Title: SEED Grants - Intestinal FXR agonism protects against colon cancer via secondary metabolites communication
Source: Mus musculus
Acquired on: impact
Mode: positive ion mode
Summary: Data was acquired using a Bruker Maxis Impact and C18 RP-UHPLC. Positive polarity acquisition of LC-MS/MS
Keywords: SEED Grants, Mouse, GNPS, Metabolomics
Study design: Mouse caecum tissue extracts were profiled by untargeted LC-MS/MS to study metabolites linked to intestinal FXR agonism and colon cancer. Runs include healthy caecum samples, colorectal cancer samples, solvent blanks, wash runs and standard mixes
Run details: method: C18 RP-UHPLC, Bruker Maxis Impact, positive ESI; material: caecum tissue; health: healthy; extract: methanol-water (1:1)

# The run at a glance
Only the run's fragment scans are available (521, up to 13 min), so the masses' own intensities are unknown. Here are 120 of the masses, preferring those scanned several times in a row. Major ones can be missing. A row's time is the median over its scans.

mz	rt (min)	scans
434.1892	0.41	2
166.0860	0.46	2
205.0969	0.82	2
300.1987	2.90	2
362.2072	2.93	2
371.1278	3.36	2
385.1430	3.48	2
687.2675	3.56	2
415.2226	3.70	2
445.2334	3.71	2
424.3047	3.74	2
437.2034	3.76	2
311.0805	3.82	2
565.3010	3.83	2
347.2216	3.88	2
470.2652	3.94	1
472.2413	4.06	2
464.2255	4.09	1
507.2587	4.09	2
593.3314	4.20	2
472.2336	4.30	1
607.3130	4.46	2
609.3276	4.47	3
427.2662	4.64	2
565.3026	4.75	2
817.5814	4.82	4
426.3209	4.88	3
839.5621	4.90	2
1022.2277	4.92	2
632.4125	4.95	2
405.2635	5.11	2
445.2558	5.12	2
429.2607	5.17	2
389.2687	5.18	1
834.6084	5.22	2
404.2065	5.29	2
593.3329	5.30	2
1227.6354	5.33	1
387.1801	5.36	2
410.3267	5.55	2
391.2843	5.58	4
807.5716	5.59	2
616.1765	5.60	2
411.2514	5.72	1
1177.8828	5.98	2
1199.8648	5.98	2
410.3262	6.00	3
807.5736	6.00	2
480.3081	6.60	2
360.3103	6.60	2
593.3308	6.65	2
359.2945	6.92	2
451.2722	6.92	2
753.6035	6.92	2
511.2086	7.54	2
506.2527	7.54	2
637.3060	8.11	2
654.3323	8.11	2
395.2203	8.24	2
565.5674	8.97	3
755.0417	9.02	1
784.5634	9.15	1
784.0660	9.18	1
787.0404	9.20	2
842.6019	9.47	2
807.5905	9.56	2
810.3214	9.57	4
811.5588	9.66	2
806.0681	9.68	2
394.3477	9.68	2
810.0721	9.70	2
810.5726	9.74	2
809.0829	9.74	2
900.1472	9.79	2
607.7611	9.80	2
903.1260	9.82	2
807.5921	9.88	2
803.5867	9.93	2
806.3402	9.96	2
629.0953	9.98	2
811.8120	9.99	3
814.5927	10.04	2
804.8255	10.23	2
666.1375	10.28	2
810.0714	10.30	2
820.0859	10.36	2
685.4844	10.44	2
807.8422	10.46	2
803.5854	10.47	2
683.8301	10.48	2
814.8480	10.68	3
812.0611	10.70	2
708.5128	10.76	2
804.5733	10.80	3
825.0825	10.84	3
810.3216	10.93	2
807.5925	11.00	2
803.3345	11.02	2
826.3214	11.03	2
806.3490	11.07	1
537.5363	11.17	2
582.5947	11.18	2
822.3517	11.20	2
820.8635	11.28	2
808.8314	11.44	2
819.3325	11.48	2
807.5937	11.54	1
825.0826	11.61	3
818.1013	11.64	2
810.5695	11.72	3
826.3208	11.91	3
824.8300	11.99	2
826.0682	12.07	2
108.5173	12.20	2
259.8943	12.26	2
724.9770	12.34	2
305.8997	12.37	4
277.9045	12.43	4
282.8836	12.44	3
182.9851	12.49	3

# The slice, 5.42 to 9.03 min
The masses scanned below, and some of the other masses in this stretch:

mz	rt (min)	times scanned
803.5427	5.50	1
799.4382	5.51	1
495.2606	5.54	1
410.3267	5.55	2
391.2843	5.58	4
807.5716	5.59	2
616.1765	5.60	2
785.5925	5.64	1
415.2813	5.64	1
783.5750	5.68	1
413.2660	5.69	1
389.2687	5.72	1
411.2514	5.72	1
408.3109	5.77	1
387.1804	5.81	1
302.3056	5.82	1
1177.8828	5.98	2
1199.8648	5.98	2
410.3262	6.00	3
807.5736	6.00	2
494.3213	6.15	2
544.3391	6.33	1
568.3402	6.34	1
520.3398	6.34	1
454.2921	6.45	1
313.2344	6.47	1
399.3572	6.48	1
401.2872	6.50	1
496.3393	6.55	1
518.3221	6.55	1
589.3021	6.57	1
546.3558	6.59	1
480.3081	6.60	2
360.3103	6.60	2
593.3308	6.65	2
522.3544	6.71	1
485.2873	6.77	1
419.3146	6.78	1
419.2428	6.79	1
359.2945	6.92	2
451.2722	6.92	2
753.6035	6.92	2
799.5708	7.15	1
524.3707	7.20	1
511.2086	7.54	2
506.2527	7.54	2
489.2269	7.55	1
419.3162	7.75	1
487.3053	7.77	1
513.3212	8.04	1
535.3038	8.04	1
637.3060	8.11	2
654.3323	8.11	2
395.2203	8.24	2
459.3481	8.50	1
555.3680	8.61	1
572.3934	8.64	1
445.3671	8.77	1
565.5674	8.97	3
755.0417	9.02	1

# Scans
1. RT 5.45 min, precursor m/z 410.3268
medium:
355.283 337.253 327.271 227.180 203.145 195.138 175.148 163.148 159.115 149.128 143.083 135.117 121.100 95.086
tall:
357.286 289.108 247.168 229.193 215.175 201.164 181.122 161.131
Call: The ion is C24H44NO4+.

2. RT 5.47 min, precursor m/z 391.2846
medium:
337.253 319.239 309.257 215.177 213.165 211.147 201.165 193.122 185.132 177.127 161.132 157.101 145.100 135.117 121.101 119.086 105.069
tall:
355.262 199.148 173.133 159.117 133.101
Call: C24H39O4+; most likely C24H38O4 as [M+H]+. No structure assigned. (p = 0.77). Class: Steroids and steroid derivatives.
Assigned peaks: 105.069 C8H9+; 119.086 C9H11+; 121.101 C9H13+; 133.101 C10H13+; 135.117 C10H15+; 145.100 C11H13+; 157.101 C12H13+; 159.117 C12H15+; 161.132 C12H17+; 177.127 C12H17O+; 185.132 C14H17+; 193.122 C12H17O2+ (loss of C12H22O2); 199.148 C15H19+ (loss of C9H20O4); 211.147 C16H19+; 309.257 C23H33+; 337.253 C24H33O+ (loss of 3 H2O); 355.262 C24H35O2+ (loss of 2 H2O)
Structure candidates, most likely first: 0.16 CC(CCC(=O)O)C1CCC2C3CC(=O)C4CC(O)CCC4(C)C3CCC12C as [M+H]+; 0.06 3beta,7beta-Dihydroxychol-5-en-24-oic Acid, CC(CCC(=O)O)C1CCC2C3C(O)C=C4CC(O)CCC4(C)C3CCC12C as [M+H]+; 0.04 Muricholic acid, CC(CCC(=O)O)C1CCC2C3C(O)C(O)C4CC(O)CCC4(C)C3CCC12C as [M+H-H2O]+; 0.04 12alpha-hydroxy-3-oxo-5beta-cholan-24-oate, CC(CCC(=O)O)C1CCC2C3CCC4CC(=O)CCC4(C)C3CC(O)C12C as [M+H]+; 0.70 other

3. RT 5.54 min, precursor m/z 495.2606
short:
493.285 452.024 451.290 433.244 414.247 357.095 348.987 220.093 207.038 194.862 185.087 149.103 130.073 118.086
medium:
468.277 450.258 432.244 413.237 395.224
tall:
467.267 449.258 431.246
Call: By mass alone: 118.086 C5H12NO2+.

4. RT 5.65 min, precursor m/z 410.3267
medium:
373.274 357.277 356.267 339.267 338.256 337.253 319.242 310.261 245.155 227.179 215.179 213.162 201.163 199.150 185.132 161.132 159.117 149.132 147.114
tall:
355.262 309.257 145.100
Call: [M+NH4]+ of C24H40O4; a weak lead is Deoxycholic acid, CC(CCC(=O)O)C1CCC2C3CCC4CC(O)CCC4(C)C3CC(O)C12C or something close to it. (p = 0.65). Class: Steroids and steroid derivatives.
Assigned peaks: 145.100 C11H13+; 149.132 C11H17+; 159.117 C12H15+; 161.132 C12H17+; 185.132 C14H17+; 201.163 C15H21+; 213.162 C16H21+; 215.179 C16H23+; 309.257 C23H33+; 339.267 C24H35O+; 357.277 C24H37O2+ (loss of 2 H2O + NH3)
Structure candidates for C24H40O4 [M+NH4]+, most likely first: 0.06 Deoxycholic acid, CC(CCC(=O)O)C1CCC2C3CCC4CC(O)CCC4(C)C3CC(O)C12C; 0.05 CC(CCC(=O)O)C1CCC2C3CCC4CC(O)CCC4(C)C3C(O)CC12C; 0.04 11beta,12beta-Dihydroxy-5beta-cholan-24-oic Acid, CC(CCC(=O)O)C1CCC2C3CCC4CCCCC4(C)C3C(O)C(O)C12C; 0.04 3-keto Petromyzonol, CC(CCCO)C1CCC2C3C(O)CC4CC(=O)CCC4(C)C3CC(O)C12C; 0.03 CC(CCC(=O)O)C1CC(O)C2C3CCC4CC(O)CCC4(C)C3CCC12C; 0.78 other

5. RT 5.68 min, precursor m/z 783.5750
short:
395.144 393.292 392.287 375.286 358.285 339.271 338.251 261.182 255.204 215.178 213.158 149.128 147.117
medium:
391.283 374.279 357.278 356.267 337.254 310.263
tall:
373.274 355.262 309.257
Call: Ion formula probably C48H79O8+. The call may need more than this one scan. (p = 0.57).
Assigned peaks: 309.257 C23H33+; 355.262 C24H35O2+; 357.278 C24H37O2+; 373.274 C24H37O3+; 391.283 C24H39O4+
Structure candidates for C48H78O8 [M+H]+, most likely first: 0.20 CC(CCC(=O)O)C1CCC2C3C(O)CC4CC(OC(=O)CCC(C)C5CCC6C7C(O)CC8CC(O)CCC8(C)C7CC(O)C56C)CCC4(C)C3CCC12C; 0.05 CC(CCC(=O)OC1CCC2(C)C(C1)CC(O)C1C2CC(O)C2(C)C(C(C)CCC(=O)O)CCC12)C1CCC2C3CCC4CC(O)CCC4(C)C3CC(O)C12C; 0.04 CC(CCC(=O)OC1CCC2(C)C(C1)CC(O)C1C2CC(O)C2(C)C(C(C)CCC(=O)O)CCC12)C1CCC2C3C(O)CC4CC(O)CCC4(C)C3CCC12C; 0.71 other

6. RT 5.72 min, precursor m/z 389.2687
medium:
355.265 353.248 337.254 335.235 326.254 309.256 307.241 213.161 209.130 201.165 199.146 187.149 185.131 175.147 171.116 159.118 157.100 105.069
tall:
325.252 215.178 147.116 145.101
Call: Tentatively 3,12-Diketocholanic acid, CC(CCC(=O)O)C1CCC2C3CCC4CC(=O)CCC4(C)C3CC(=O)C12C (C24H36O4, [M+H]+). (p = 0.64). Class: Steroids and steroid derivatives.
Assigned peaks: 105.069 C8H9+; 145.101 C11H13+; 147.116 C11H15+; 157.100 C12H13+; 171.116 C13H15+; 175.147 C13H19+; 185.131 C14H17+; 307.241 C23H31+; 309.256 C23H33+ (loss of CH4O4); 325.252 C23H33O+ (loss of CH2O2 + H2O); 335.235 C24H31O+ (loss of 3 H2O); 353.248 C24H33O2+ (loss of 2 H2O)
Structure candidates for C24H36O4 [M+H]+, most likely first: 0.64 3,12-Diketocholanic acid, CC(CCC(=O)O)C1CCC2C3CCC4CC(=O)CCC4(C)C3CC(=O)C12C; 0.03 7,12-Dioxo-5beta-cholan-24-oic acid, CC(CCC(=O)O)C1CCC2C3C(=O)CC4CCCCC4(C)C3CC(=O)C12C; 0.33 other

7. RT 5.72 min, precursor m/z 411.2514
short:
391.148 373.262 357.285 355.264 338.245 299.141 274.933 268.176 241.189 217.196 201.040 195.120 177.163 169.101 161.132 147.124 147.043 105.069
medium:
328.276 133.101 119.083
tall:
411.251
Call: Elutes with scan 6, and the two masses fit one molecule, C24H36O4, as [M+H]+ there and [M+Na]+ here. The ion is then C24H36NaO4+.

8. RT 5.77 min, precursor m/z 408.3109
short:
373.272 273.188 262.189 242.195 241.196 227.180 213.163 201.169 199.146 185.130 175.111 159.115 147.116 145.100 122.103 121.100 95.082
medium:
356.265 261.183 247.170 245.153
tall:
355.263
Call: C24H42NO4+; most likely C24H38O4 as [M+NH4]+. No structure assigned. (p = 0.84). Class: Steroids and steroid derivatives. This scan alone may not settle the call.
Assigned peaks: 145.100 C11H13+; 147.116 C11H15+; 175.111 C12H15O+; 213.163 C16H21+; 261.183 C17H25O2+ (loss of C7H17NO2); 355.263 C24H35O2+ (loss of 2 H2O + NH3); 373.272 C24H37O3+ (loss of H2O + NH3)
Structure candidates, most likely first: 0.25 7alpha-hydroxy-3-oxo-5beta-cholan-24-oate, CC(CCC(=O)O)C1CCC2C3C(O)CC4CC(=O)CCC4(C)C3CCC12C as [M+NH4]+; 0.11 3a,7k-chenodeoxy-cholic-acid, CC(CCC(=O)O)C1CCC2C3C(=O)CC4CC(O)CCC4(C)C3CCC12C as [M+NH4]+; 0.09 12alpha-hydroxy-3-oxo-5beta-cholan-24-oate, CC(CCC(=O)O)C1CCC2C3CCC4CC(=O)CCC4(C)C3CC(O)C12C as [M+NH4]+; 0.05 CC(CCC(=O)O)C1CCC2C3C(O)CC4CC(N)CCC4(C)C3CC(O)C12C as [M+H]+; 0.03 12-Ketolithocholic acid, CC(CCC(=O)O)C1CCC2C3CCC4CC(O)CCC4(C)C3CC(=O)C12C as [M+NH4]+; 0.47 other

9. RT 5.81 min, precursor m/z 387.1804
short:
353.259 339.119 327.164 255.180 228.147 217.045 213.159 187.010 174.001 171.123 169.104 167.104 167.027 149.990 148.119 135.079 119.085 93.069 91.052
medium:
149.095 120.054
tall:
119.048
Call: Ion formula probably C22H27O6+. (p = 0.52).
Assigned peaks: 93.069 C7H9+; 119.048 C8H7O+; 119.085 C9H11+; 135.079 C9H11O+; 149.095 C10H13O+
Structure candidates for C22H26O6 [M+H]+, most likely first: 0.15 O=C(Cc1ccccc1)c1ccc2c(c1)OCCOCCOCCOCCO2; 0.85 other

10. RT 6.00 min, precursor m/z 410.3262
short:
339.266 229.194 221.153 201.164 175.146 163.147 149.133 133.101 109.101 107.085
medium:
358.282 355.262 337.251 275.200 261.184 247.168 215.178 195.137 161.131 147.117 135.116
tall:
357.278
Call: Likely ChenoDeoxyCholic acid, CC(CCC(=O)O)C1CCC2C3C(O)CC4CC(O)CCC4(C)C3CCC12C or a close isomer (C24H40O4, [M+NH4]+). (p = 0.80). Class: Steroids and steroid derivatives.
Assigned peaks: 107.085 C8H11+; 109.101 C8H13+; 133.101 C10H13+; 135.116 C10H15+; 147.117 C11H15+; 149.133 C11H17+; 161.131 C12H17+; 163.147 C12H19+; 195.137 C12H19O2+; 201.164 C15H21+; 215.178 C16H23+; 221.153 C14H21O2+ (loss of C10H23NO2); 357.278 C24H37O2+ (loss of 2 H2O + NH3)

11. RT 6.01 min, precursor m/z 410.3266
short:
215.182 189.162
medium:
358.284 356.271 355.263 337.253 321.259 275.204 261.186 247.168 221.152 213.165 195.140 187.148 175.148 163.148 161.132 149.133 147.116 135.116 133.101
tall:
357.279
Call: Likely Deoxycholic acid, CC(CCC(=O)O)C1CCC2C3CCC4CC(O)CCC4(C)C3CC(O)C12C or a close isomer (C24H40O4, [M+NH4]+). (p = 0.89). Class: Steroids and steroid derivatives.
Assigned peaks: 133.101 C10H13+; 135.116 C10H15+; 147.116 C11H15+; 161.132 C12H17+; 163.148 C12H19+; 175.148 C13H19+; 187.148 C14H19+; 356.271 C24H36O2+•; 357.279 C24H37O2+ (loss of 2 H2O + NH3)
Structure candidates for C24H40O4 [M+NH4]+, most likely first: 0.15 Deoxycholic acid, CC(CCC(=O)O)C1CCC2C3CCC4CC(O)CCC4(C)C3CC(O)C12C; 0.11 Hyodeoxycholic acid, CC(CCC(=O)O)C1CCC2C3CC(O)C4CC(O)CCC4(C)C3CCC12C; 0.07 ChenoDeoxyCholic acid, CC(CCC(=O)O)C1CCC2C3C(O)CC4CC(O)CCC4(C)C3CCC12C; 0.06 CC1CCC2(C)C(C1)CC(O)C1C3CCC(C(C)CCC(=O)O)C3C(O)CC12; 0.04 CC(CCC(=O)O)C1CCC2C3CCC4CC(O)CCC4(C)C3C(O)CC12C; 0.57 other

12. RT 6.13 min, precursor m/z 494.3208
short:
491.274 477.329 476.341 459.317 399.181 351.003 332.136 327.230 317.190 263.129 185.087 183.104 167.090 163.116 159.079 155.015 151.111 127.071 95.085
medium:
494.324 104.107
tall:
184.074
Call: By mass alone: 104.107 C5H14NO+, 95.085 C7H11+. Possible markers: 104.107 (choline).

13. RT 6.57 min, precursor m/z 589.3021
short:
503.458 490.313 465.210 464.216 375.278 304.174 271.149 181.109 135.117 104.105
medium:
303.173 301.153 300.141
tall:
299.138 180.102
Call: [M+H]+ of C33H40N4O6; a weak lead is C=CC1=C(C)C(Cc2[nH]c(Cc3[nH]c(C=C4NC(=O)C(C)=C4CC)c(C)c3CCC(=O)O)c(CCC(=O)O)c2C)NC1=O or something close to it. (p = 0.51). Class: Tetrapyrroles and derivatives.
Assigned peaks: 135.117 C10H15+; 180.102 C10H14NO2+; 271.149 C21H19+; 299.138 C17H19N2O3+; 301.153 C17H21N2O3+; 303.173 C22H23O+

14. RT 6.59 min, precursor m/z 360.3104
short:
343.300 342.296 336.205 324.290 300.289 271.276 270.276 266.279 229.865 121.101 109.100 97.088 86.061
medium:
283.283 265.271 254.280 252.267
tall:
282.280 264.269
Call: Ion formula probably C20H42NO4+. This scan alone may not settle the call.

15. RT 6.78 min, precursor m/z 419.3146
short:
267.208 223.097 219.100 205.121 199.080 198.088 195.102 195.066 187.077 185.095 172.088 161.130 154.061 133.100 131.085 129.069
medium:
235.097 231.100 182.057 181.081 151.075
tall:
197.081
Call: Ion formula probably C26H43O4+. (p = 0.80).
Assigned peaks: 129.069 C10H9+; 131.085 C10H11+; 151.075 C9H11O2+; 182.057 C9H10O4+•; 185.095 C13H13O+; 195.102 C11H15O3+; 197.081 C10H13O4+; 205.121 C13H17O2+; 219.100 C13H15O3+; 223.097 C12H15O4+ (loss of C14H28)

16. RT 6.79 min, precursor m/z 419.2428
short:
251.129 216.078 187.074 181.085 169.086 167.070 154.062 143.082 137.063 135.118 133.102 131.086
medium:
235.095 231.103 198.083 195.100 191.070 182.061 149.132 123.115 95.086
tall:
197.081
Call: C24H35O6+; most likely C24H34O6 as [M+H]+. No structure assigned. (p = 0.75).
Assigned peaks: 95.086 C7H11+; 131.086 C10H11+; 149.132 C11H17+; 167.070 C9H11O3+; 169.086 C9H13O3+; 181.085 C10H13O3+; 191.070 C11H11O3+; 197.081 C10H13O4+

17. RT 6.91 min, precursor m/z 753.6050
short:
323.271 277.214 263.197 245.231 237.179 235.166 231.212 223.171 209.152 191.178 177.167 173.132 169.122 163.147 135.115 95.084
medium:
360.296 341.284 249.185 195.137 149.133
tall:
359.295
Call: Ion formula probably C48H81O6+. This scan alone may not settle the call. (p = 0.77).
Assigned peaks: 149.133 C11H17+; 163.147 C12H19+; 169.122 C10H17O2+; 173.132 C13H17+; 195.137 C12H19O2+; 341.284 C24H37O+; 359.295 C24H39O2+

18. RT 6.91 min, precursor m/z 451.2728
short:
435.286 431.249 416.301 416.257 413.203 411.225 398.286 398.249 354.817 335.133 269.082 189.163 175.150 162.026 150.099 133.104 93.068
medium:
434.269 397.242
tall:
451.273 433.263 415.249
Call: Precursor loses H2O to 433.263, 3 H2O to 397.242.

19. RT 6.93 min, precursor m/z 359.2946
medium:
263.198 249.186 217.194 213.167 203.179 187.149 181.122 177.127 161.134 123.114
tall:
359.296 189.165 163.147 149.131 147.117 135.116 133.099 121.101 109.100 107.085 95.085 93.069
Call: By mass alone: 163.147 C12H19+, 135.116 C10H15+, 121.101 C9H13+, 109.100 C8H13+, 95.085 C7H11+, 93.069 C7H9+.

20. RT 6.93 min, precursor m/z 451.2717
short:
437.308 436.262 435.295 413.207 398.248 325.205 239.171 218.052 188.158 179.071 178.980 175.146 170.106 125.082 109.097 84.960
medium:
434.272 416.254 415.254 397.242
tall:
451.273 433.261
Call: Ion formula probably C22H43O7S+.

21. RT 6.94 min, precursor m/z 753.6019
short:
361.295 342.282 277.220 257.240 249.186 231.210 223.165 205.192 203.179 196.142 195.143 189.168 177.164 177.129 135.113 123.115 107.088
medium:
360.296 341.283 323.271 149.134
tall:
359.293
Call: The ion is C48H81O6+. This scan alone may not settle the call. (p = 0.96).
Assigned peaks: 177.164 C13H21+; 203.179 C15H23+; 231.210 C17H27+; 341.283 C24H37O+; 359.293 C24H39O2+

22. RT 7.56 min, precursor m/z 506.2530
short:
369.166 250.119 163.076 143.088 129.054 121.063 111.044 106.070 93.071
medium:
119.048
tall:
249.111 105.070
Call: [M+NH4]+ of C30H32O6; a weak lead is Cc1ccc(C2OCC(C3OC(c4ccc(C)cc4)OC4COC(c5ccc(C)cc5)OC43)O2)cc1 or something close to it. (p = 0.51).
Assigned peaks: 105.070 C8H9+; 111.044 C6H7O2+; 129.054 C6H9O3+; 249.111 C14H17O4+
Structure candidates for C30H32O6 [M+NH4]+, most likely first: 0.19 Cc1ccc(C2OCC(C3OC(c4ccc(C)cc4)OC4COC(c5ccc(C)cc5)OC43)O2)cc1; 0.81 other

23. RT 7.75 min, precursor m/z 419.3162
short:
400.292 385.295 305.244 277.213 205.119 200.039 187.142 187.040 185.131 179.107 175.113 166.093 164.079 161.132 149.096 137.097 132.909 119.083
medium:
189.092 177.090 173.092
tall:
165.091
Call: By mass alone: 173.092 C7H13N2O3+, 161.132 C12H17+. Candidate ion formulas, none certain: C26H43O4+ 0.24.

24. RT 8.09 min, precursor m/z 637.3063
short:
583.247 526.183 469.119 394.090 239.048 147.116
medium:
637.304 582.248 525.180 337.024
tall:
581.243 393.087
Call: Ion formula probably C33H51O8P2+. (p = 0.58).
Assigned peaks: 147.116 C11H15+; 393.087 C15H23O8P2+; 525.180 C25H35O8P2+ (loss of C8H16); 581.243 C29H43O8P2+ (loss of C4H8); 637.304 C33H51O8P2+ (precursor)
Structure candidates for C33H50O8P2 [M+H]+, most likely first: 0.47 CC(C)(C)c1ccc(OP2(=O)OCC3(CO2)COP(=O)(Oc2ccc(C(C)(C)C)cc2C(C)(C)C)OC3)c(C(C)(C)C)c1; 0.53 other

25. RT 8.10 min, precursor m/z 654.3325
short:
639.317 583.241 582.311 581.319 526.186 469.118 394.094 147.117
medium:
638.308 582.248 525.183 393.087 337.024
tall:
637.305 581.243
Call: Ion formula probably C33H54NO8P2+. The call may need more than this one scan. (p = 0.53).
Assigned peaks: 147.117 C11H15+; 337.024 C11H15O8P2+; 393.087 C18H21NO5P2+•; 469.118 C21H27O8P2+ (loss of C12H27N); 581.243 C29H43O8P2+ (loss of C4H11N); 582.311 C30H50NO6P2+ (loss of C3H4O2); 637.305 C33H51O8P2+ (loss of NH3)

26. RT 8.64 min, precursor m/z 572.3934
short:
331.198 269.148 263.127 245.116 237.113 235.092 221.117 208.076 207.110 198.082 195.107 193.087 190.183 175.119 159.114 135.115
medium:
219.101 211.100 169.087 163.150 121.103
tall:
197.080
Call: Ion formula probably C34H54NO6+. (p = 0.84).
Assigned peaks: 197.080 C10H13O4+; 208.076 C14H10NO+; 219.101 C13H15O3+; 221.117 C13H17O3+; 245.116 C15H17O3+; 263.127 C15H19O4+

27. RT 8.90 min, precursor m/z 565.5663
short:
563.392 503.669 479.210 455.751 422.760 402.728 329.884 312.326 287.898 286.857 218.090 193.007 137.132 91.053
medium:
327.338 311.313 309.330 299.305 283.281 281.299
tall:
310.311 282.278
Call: The ion is C36H73N2O2+. This scan alone may not settle the call.

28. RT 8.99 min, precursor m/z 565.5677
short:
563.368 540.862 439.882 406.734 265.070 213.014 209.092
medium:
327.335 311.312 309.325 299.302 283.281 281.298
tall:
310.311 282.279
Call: Likely N-[2-(hexadecanoylamino)ethyl]octadecanamide, CCCCCCCCCCCCCCCCCC(=O)NCCNC(=O)CCCCCCCCCCCCCCC or a close isomer (C36H72N2O2, [M+H]+). (p = 0.73). Class: Fatty Acyls. This scan alone may not settle the call.
Assigned peaks: 282.279 C18H36NO+; 309.325 C20H41N2+; 310.311 C20H40NO+; 327.335 C20H43N2O+

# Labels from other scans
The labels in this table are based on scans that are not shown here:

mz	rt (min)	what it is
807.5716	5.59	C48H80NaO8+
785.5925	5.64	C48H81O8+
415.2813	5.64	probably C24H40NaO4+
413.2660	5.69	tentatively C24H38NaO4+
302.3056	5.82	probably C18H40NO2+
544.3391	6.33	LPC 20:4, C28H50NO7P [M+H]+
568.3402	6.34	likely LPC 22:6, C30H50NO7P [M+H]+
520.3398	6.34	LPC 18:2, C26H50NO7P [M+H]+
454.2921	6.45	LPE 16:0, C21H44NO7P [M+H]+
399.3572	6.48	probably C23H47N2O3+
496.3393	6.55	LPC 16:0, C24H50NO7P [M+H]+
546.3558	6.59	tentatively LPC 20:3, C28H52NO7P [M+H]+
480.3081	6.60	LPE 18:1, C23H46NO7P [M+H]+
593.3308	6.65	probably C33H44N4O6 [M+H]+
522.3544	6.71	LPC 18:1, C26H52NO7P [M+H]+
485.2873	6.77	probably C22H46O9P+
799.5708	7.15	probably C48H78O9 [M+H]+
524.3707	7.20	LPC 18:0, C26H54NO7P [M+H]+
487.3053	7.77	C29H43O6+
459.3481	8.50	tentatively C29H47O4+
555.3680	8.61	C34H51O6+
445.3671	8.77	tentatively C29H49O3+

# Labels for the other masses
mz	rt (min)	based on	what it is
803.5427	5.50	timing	probably [2M+Na]+ of the molecule that gives 391.2843 (C24H38O4)
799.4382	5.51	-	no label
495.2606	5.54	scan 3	no label
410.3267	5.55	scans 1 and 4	tentatively Deoxycholic acid or an isomer, C24H40O4 [M+NH4]+
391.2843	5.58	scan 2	probably C24H38O4 [M+H]+
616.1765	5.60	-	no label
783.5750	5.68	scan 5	tentatively C48H79O8+
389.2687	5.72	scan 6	tentatively 3,12-Diketocholanic acid, C24H36O4 [M+H]+
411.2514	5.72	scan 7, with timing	probably [M+Na]+ of the molecule that gives 389.2687 (tentatively 3,12-Diketocholanic acid)
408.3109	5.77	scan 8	probably C24H38O4 [M+NH4]+
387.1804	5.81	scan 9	tentatively C22H27O6+
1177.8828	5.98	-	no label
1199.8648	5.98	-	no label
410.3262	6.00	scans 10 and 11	likely ChenoDeoxyCholic acid or an isomer, C24H40O4 [M+NH4]+
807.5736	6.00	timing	probably [2M+Na]+ of the molecule that gives 410.3262 (likely ChenoDeoxyCholic acid or an isomer)
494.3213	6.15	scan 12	no label
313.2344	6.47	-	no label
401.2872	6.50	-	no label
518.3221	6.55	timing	probably [M+Na]+ of the molecule that gives 496.3393 (LPC 16:0)
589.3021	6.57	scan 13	tentatively C=CC1=C(C)C(Cc2[nH]c(Cc3[nH]c(C=C4NC(=O)C(C)=C4CC)c(C)c3CCC(=O)O)c(CCC(=O)O)c2C)NC1=O or an isomer, C33H40N4O6 [M+H]+
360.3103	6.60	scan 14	tentatively C20H42NO4+
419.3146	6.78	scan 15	tentatively C26H43O4+
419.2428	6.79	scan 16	probably C24H34O6 [M+H]+
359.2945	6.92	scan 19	no label
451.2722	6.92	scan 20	tentatively C22H43O7S+
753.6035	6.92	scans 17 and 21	tentatively C48H81O6+
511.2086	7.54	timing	probably [M+Na]+ of the molecule that gives 506.2527 (C30H32O6), usually a lab contaminant
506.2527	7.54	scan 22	tentatively Cc1ccc(C2OCC(C3OC(c4ccc(C)cc4)OC4COC(c5ccc(C)cc5)OC43)O2)cc1 or an isomer, C30H32O6 [M+NH4]+, usually a lab contaminant
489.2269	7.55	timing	probably [M+H]+ of the molecule that gives 506.2527 (C30H32O6), usually a lab contaminant
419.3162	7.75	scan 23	no label
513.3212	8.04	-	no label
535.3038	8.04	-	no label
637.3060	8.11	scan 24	tentatively C33H51O8P2+
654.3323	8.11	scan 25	tentatively C33H54NO8P2+
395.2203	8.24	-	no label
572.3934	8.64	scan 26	tentatively C34H54NO6+
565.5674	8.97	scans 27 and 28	likely N-[2-(hexadecanoylamino)ethyl]octadecanamide or an isomer, C36H72N2O2 [M+H]+, usually a lab contaminant
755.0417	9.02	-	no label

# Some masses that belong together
- At 5.58 min, 2 masses probably come from one molecule, C24H38O4: 391.2843 [M+H]+ and 803.5427 [2M+Na]+.
- At 5.72 min, 2 masses probably come from one molecule, tentatively 3,12-Diketocholanic acid (C24H36O4): 389.2687 [M+H]+ and 411.2514 [M+Na]+.
- At 6.00 min, 2 masses probably come from one molecule, likely ChenoDeoxyCholic acid or an isomer (C24H40O4): 410.3262 [M+NH4]+ and 807.5736 [2M+Na]+.
- At 6.55 min, 2 masses probably come from one molecule, LPC 16:0 (C24H50NO7P): 496.3393 [M+H]+ and 518.3221 [M+Na]+.
- At 7.54 min, 3 masses probably come from one molecule, tentatively Cc1ccc(C2OCC(C3OC(c4ccc(C)cc4)OC4COC(c5ccc(C)cc5)OC43)O2)cc1 or an isomer (C30H32O6), usually a lab contaminant: 506.2527 [M+NH4]+, 489.2269 [M+H]+ and 511.2086 [M+Na]+.